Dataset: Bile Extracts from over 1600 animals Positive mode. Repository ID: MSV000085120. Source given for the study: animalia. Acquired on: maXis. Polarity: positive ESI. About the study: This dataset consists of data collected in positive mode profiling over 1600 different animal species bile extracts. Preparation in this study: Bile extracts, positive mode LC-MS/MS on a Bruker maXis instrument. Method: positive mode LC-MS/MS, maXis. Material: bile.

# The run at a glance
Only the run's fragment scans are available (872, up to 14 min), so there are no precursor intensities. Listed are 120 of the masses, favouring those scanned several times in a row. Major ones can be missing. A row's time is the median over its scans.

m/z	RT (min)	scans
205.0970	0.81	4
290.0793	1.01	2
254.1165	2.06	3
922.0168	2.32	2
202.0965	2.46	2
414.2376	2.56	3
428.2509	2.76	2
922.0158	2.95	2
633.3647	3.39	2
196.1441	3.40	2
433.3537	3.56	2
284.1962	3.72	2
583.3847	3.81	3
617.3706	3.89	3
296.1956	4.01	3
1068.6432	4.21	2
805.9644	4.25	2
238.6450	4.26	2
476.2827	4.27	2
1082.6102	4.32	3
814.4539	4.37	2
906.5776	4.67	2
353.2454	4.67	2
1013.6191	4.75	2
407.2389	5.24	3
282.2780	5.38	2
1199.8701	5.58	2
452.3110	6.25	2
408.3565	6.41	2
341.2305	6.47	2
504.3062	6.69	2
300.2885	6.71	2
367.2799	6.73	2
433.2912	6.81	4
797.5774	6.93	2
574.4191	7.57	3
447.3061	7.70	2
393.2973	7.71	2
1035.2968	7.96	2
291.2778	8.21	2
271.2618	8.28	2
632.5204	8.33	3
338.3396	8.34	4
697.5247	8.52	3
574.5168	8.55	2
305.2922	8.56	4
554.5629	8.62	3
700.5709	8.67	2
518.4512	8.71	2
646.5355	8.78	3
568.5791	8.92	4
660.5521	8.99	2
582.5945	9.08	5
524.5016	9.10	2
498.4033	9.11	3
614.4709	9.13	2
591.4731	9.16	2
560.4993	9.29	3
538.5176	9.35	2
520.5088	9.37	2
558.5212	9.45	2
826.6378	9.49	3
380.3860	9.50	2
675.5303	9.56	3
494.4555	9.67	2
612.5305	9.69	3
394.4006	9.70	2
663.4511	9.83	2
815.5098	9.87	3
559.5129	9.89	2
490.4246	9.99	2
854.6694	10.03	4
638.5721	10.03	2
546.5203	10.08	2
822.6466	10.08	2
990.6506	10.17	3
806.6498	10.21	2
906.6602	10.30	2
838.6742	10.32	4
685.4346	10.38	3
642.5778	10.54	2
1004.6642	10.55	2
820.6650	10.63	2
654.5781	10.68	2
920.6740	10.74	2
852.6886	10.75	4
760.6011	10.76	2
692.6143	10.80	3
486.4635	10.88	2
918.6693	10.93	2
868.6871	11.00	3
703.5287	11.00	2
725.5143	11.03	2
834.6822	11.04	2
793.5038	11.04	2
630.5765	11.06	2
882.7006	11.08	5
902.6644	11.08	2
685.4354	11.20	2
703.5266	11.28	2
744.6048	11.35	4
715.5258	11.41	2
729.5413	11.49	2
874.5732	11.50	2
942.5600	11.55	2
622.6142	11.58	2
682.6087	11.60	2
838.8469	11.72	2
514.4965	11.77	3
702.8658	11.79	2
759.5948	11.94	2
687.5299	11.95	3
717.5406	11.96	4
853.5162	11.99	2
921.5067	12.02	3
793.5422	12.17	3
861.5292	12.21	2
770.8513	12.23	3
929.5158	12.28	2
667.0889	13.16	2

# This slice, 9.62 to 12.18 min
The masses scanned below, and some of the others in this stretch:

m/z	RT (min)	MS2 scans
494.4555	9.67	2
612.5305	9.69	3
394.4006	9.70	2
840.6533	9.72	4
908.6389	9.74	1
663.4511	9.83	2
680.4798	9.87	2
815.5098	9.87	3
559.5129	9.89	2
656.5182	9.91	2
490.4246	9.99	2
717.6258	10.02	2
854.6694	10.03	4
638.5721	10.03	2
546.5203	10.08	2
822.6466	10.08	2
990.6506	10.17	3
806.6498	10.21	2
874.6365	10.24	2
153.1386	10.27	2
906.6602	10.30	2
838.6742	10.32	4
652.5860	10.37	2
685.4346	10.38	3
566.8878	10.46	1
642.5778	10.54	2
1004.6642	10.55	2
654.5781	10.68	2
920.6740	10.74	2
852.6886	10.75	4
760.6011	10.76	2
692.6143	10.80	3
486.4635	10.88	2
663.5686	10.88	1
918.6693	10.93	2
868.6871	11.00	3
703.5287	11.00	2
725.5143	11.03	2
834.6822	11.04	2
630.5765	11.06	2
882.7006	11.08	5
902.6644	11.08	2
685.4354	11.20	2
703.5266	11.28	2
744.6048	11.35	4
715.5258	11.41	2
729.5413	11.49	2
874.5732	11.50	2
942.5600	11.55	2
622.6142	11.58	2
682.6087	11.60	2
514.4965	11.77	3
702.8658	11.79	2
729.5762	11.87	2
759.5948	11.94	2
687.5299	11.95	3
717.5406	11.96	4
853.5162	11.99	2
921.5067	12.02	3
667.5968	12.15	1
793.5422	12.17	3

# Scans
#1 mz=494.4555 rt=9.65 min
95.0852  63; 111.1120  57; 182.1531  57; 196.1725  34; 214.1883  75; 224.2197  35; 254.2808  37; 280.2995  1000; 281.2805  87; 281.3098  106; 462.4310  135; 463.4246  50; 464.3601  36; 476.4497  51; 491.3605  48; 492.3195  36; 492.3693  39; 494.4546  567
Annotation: Best ion formula, uncertain: C31H60NO3+. (p = 0.57).
Peaks: 494.4546 = C31H60NO3+ (precursor) | 462.4310 = C30H56NO2+ (loss of CH4O) | 280.2995 = C19H38N+ | 182.1531 = C11H20NO+ | 95.0852 = C7H11+

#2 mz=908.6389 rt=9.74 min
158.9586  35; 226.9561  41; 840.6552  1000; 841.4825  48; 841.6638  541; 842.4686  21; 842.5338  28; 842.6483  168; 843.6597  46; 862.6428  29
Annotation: Best ion formula, uncertain: C49H91NNaO12+. This ion alone may not settle the call. (p = 0.62).
Peaks: 841.6638 = C48H91NO10+•

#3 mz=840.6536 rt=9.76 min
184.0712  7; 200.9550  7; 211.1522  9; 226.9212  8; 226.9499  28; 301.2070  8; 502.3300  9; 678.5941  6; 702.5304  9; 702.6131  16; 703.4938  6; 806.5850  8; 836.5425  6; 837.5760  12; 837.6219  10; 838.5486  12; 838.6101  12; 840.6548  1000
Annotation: Best ion formula, uncertain: C48H90NO10+. This scan alone may not settle the call.

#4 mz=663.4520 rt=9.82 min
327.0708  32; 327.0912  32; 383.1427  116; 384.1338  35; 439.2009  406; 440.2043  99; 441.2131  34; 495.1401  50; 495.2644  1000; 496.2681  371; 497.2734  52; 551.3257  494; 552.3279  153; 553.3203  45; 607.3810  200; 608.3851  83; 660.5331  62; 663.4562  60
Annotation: [M+H]+ of C42H63O4P, probably Tris(2,4-di-tert-butylphenyl)phosphate, CC(C)(C)c1ccc(OP(=O)(Oc2ccc(C(C)(C)C)cc2C(C)(C)C)Oc2ccc(C(C)(C)C)cc2C(C)(C)C)c(C(C)(C)C)c1. (p = 0.83). Class: Organic phosphoric acids and derivatives.
Candidates for C42H63O4P [M+H]+, with the chance of each: Tris(2,4-di-tert-butylphenyl)phosphate, CC(C)(C)c1ccc(OP(=O)(Oc2ccc(C(C)(C)C)cc2C(C)(C)C)Oc2ccc(C(C)(C)C)cc2C(C)(C)C)c(C(C)(C)C)c1 (0.83) | something else (0.17)
Peaks: 663.4562 = C42H64O4P+ (precursor) | 551.3257 = C34H48O4P+ | 495.2644 = C30H40O4P+ | 439.2009 = C26H32O4P+

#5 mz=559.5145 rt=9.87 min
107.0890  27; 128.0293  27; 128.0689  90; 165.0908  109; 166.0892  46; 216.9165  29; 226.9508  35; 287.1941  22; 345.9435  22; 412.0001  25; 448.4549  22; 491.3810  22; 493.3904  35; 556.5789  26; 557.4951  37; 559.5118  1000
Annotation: Composition C34H68N2NaO2+; not identified further. This ion alone may not settle the call.

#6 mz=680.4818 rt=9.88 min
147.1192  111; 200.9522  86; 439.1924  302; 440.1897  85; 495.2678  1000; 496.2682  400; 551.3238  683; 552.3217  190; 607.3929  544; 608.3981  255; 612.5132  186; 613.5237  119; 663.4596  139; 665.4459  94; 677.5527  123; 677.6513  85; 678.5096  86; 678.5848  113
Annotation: Comes out with scan 4, and the two masses fit one molecule, C42H63O4P, as [M+H]+ there and [M+NH4]+ here. [M+NH4]+ of C42H63O4P, probably Tris(2,4-di-tert-butylphenyl)phosphate, CC(C)(C)c1ccc(OP(=O)(Oc2ccc(C(C)(C)C)cc2C(C)(C)C)Oc2ccc(C(C)(C)C)cc2C(C)(C)C)c(C(C)(C)C)c1. This scan alone may not settle the call. (p = 0.75).
Candidates for C42H63O4P [M+NH4]+, with the chance of each: Tris(2,4-di-tert-butylphenyl)phosphate, CC(C)(C)c1ccc(OP(=O)(Oc2ccc(C(C)(C)C)cc2C(C)(C)C)Oc2ccc(C(C)(C)C)cc2C(C)(C)C)c(C(C)(C)C)c1 (0.75) | something else (0.25)
Peaks: 607.3929 = C38H56O4P+ (loss of C4H11N) | 552.3217 = C33H47NO4P+ | 551.3238 = C34H48O4P+ | 495.2678 = C30H40O4P+

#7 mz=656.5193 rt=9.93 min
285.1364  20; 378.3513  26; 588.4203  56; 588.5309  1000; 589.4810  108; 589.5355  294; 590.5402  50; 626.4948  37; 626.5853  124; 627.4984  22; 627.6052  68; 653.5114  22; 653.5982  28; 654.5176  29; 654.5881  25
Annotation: Likely inorganic or metal-containing ion. (p = 0.80)

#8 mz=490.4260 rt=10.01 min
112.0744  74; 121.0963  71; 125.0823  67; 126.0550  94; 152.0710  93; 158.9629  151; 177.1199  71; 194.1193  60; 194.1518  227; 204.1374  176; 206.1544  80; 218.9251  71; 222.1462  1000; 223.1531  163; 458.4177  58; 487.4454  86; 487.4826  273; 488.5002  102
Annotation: Fragments with one fitting formula: 152.0710 C8H10NO2+, 126.0550 C6H8NO2+, 121.0963 C4H13N2O2+.

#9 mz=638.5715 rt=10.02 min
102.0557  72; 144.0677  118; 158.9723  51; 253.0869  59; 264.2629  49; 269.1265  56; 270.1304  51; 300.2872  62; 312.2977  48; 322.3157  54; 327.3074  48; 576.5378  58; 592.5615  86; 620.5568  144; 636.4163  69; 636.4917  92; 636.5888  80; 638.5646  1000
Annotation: Tentatively the lipid Cer 39:2;O4 (C39H75NO5, [M+H]+).

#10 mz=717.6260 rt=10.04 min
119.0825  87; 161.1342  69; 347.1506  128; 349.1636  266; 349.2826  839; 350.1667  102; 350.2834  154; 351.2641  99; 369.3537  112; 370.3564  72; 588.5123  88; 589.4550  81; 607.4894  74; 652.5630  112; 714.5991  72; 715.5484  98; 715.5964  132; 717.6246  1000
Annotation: Not annotated.

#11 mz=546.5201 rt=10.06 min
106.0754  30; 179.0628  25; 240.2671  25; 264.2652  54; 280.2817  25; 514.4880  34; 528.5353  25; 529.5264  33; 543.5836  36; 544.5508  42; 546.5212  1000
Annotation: Cer 18:1;O2/18:1, C36H69NO3, [M+H-H2O]+; ceramide by its class-specific fragments.
Peaks: 546.5212 = C36H68NO2+ (precursor) | 240.2671 = C16H34N+

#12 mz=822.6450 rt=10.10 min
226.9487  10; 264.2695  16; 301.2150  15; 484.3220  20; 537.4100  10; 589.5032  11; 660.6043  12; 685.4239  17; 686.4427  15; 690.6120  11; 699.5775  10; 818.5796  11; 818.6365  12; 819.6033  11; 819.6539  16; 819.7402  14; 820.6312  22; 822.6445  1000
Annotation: Best ion formula, uncertain: C46H89NNaO9+. This scan alone may not settle the call.

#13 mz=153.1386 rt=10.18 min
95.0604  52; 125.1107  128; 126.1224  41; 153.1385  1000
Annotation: Composition C9H17N2+; not identified further.

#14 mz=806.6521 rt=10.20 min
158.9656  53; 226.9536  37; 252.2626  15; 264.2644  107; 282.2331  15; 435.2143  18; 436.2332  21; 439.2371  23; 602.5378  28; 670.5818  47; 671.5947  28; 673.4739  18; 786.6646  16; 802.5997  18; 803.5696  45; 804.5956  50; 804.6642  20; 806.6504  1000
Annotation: Best ion formula, uncertain: C48H88NO8+. This scan alone may not settle the call.

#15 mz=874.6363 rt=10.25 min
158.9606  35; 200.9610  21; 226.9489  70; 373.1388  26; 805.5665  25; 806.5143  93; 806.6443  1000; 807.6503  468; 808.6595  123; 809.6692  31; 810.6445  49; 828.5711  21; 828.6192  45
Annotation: Best ion formula, uncertain: C49H89NNaO10+. This ion alone may not settle the call. (p = 0.62)

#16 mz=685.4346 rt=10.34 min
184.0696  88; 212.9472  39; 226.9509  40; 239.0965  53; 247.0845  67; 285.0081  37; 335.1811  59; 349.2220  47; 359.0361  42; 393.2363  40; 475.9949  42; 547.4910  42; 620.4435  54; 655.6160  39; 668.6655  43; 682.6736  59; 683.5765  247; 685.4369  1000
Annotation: Likely siloxane background ion. This scan alone may not settle the call. (p = 0.93)

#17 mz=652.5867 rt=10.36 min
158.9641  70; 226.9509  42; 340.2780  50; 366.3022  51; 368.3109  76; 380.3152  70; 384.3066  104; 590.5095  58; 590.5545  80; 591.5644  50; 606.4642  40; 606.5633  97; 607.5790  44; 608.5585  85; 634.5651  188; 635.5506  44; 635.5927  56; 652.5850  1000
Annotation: Best ion formula, uncertain: C40H78NO5+.

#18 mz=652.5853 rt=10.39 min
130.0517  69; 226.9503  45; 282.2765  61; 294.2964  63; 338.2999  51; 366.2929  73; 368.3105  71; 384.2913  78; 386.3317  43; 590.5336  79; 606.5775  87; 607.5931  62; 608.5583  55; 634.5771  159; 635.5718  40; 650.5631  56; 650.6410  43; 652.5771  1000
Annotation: Neutral losses: H2O to 634.5771, CH2O2 to 606.5775.

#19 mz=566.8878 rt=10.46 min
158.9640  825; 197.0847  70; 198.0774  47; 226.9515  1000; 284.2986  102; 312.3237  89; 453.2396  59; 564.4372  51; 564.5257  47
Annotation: Likely salt cluster ion. This scan alone may not settle the call. (p = 0.78)

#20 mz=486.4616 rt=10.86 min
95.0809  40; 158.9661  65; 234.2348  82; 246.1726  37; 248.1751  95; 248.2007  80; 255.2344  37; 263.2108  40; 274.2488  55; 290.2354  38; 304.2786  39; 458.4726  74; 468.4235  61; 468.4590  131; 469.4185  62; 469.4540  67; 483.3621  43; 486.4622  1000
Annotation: Best ion formula, uncertain: C33H60NO+. This scan alone may not settle the call.

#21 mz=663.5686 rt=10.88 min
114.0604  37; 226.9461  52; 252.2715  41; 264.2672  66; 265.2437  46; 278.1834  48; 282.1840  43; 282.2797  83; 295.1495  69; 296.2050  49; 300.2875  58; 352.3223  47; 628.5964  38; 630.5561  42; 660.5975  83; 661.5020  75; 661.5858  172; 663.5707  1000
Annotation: Best ion formula, uncertain: C45H75O3+. This ion alone may not settle the call.

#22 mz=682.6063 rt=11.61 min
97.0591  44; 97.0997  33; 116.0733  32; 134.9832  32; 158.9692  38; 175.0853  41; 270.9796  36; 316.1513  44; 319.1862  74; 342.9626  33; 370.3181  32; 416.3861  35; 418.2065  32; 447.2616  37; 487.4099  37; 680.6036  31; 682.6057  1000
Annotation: Best ion formula, uncertain: C45H80NO3+. This ion alone may not settle the call.

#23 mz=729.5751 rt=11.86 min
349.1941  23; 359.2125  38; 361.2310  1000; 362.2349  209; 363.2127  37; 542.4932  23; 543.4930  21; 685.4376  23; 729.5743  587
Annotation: Candidate ion formulas, none certain: C40H83NaO7P+ 0.10; C44H77N2O6+ 0.09.

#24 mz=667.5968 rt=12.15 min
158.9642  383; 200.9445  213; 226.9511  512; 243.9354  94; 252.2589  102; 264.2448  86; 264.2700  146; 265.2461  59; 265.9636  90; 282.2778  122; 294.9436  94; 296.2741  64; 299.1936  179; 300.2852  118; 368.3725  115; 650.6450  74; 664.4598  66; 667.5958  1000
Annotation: Best ion formula, uncertain: C43H80NaO3+. This ion alone may not settle the call. Much of the strong signal is not assigned to this ion.

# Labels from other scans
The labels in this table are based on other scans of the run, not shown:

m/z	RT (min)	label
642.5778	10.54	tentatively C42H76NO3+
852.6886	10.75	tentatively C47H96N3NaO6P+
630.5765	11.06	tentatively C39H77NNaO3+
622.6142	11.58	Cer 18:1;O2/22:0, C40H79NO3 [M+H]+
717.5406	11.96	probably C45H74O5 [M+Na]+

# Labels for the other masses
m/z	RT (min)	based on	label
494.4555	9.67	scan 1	tentatively C31H60NO3+
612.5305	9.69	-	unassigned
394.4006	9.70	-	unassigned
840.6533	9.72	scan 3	tentatively C48H90NO10+
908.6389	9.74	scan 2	tentatively C49H91NNaO12+
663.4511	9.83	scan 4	likely Tris(2,4-di-tert-butylphenyl)phosphate, C42H63O4P [M+H]+, usually a lab contaminant
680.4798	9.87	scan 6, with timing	probably [M+NH4]+ of the molecule that gives 663.4511 (likely Tris(2,4-di-tert-butylphenyl)phosphate), usually a lab contaminant
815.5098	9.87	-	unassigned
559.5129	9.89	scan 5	probably C34H68N2NaO2+
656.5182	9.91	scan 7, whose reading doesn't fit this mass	unassigned
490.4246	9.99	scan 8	unassigned
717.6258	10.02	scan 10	unassigned
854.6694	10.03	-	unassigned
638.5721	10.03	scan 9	tentatively Cer 39:2;O4, C39H75NO5 [M+H]+
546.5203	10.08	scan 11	Cer 18:1;O2/18:1, C36H69NO3 [M+H-H2O]+
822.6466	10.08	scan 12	tentatively C46H89NNaO9+
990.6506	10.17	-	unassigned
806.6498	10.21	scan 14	tentatively C48H88NO8+
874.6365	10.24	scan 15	tentatively C49H89NNaO10+
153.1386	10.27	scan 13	probably C9H17N2+
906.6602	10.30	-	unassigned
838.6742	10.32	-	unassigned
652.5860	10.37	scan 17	tentatively C40H78NO5+
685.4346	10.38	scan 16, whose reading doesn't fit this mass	unassigned
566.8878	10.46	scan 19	probably a salt cluster ion
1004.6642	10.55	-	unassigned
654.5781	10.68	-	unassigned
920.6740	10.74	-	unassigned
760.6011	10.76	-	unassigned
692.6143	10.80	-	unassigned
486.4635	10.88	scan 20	tentatively C33H60NO+
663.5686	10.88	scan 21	tentatively C45H75O3+
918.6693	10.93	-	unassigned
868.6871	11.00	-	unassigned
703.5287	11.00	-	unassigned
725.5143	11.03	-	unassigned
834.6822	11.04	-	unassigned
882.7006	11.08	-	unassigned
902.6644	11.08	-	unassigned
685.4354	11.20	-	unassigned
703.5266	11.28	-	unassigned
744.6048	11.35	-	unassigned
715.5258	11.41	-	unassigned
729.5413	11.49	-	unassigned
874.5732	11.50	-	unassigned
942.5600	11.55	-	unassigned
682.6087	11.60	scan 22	tentatively C45H80NO3+
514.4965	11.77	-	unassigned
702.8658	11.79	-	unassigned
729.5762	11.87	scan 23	unassigned
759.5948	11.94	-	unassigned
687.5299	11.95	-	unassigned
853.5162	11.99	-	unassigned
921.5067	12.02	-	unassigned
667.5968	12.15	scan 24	tentatively C43H80NaO3+ (the spectrum may be mixed)
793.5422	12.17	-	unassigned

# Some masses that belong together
- At 9.83 min, 2 masses probably come from one molecule, likely Tris(2,4-di-tert-butylphenyl)phosphate (C42H63O4P), usually a lab contaminant: 663.4511 [M+H]+ and 680.4798 [M+NH4]+.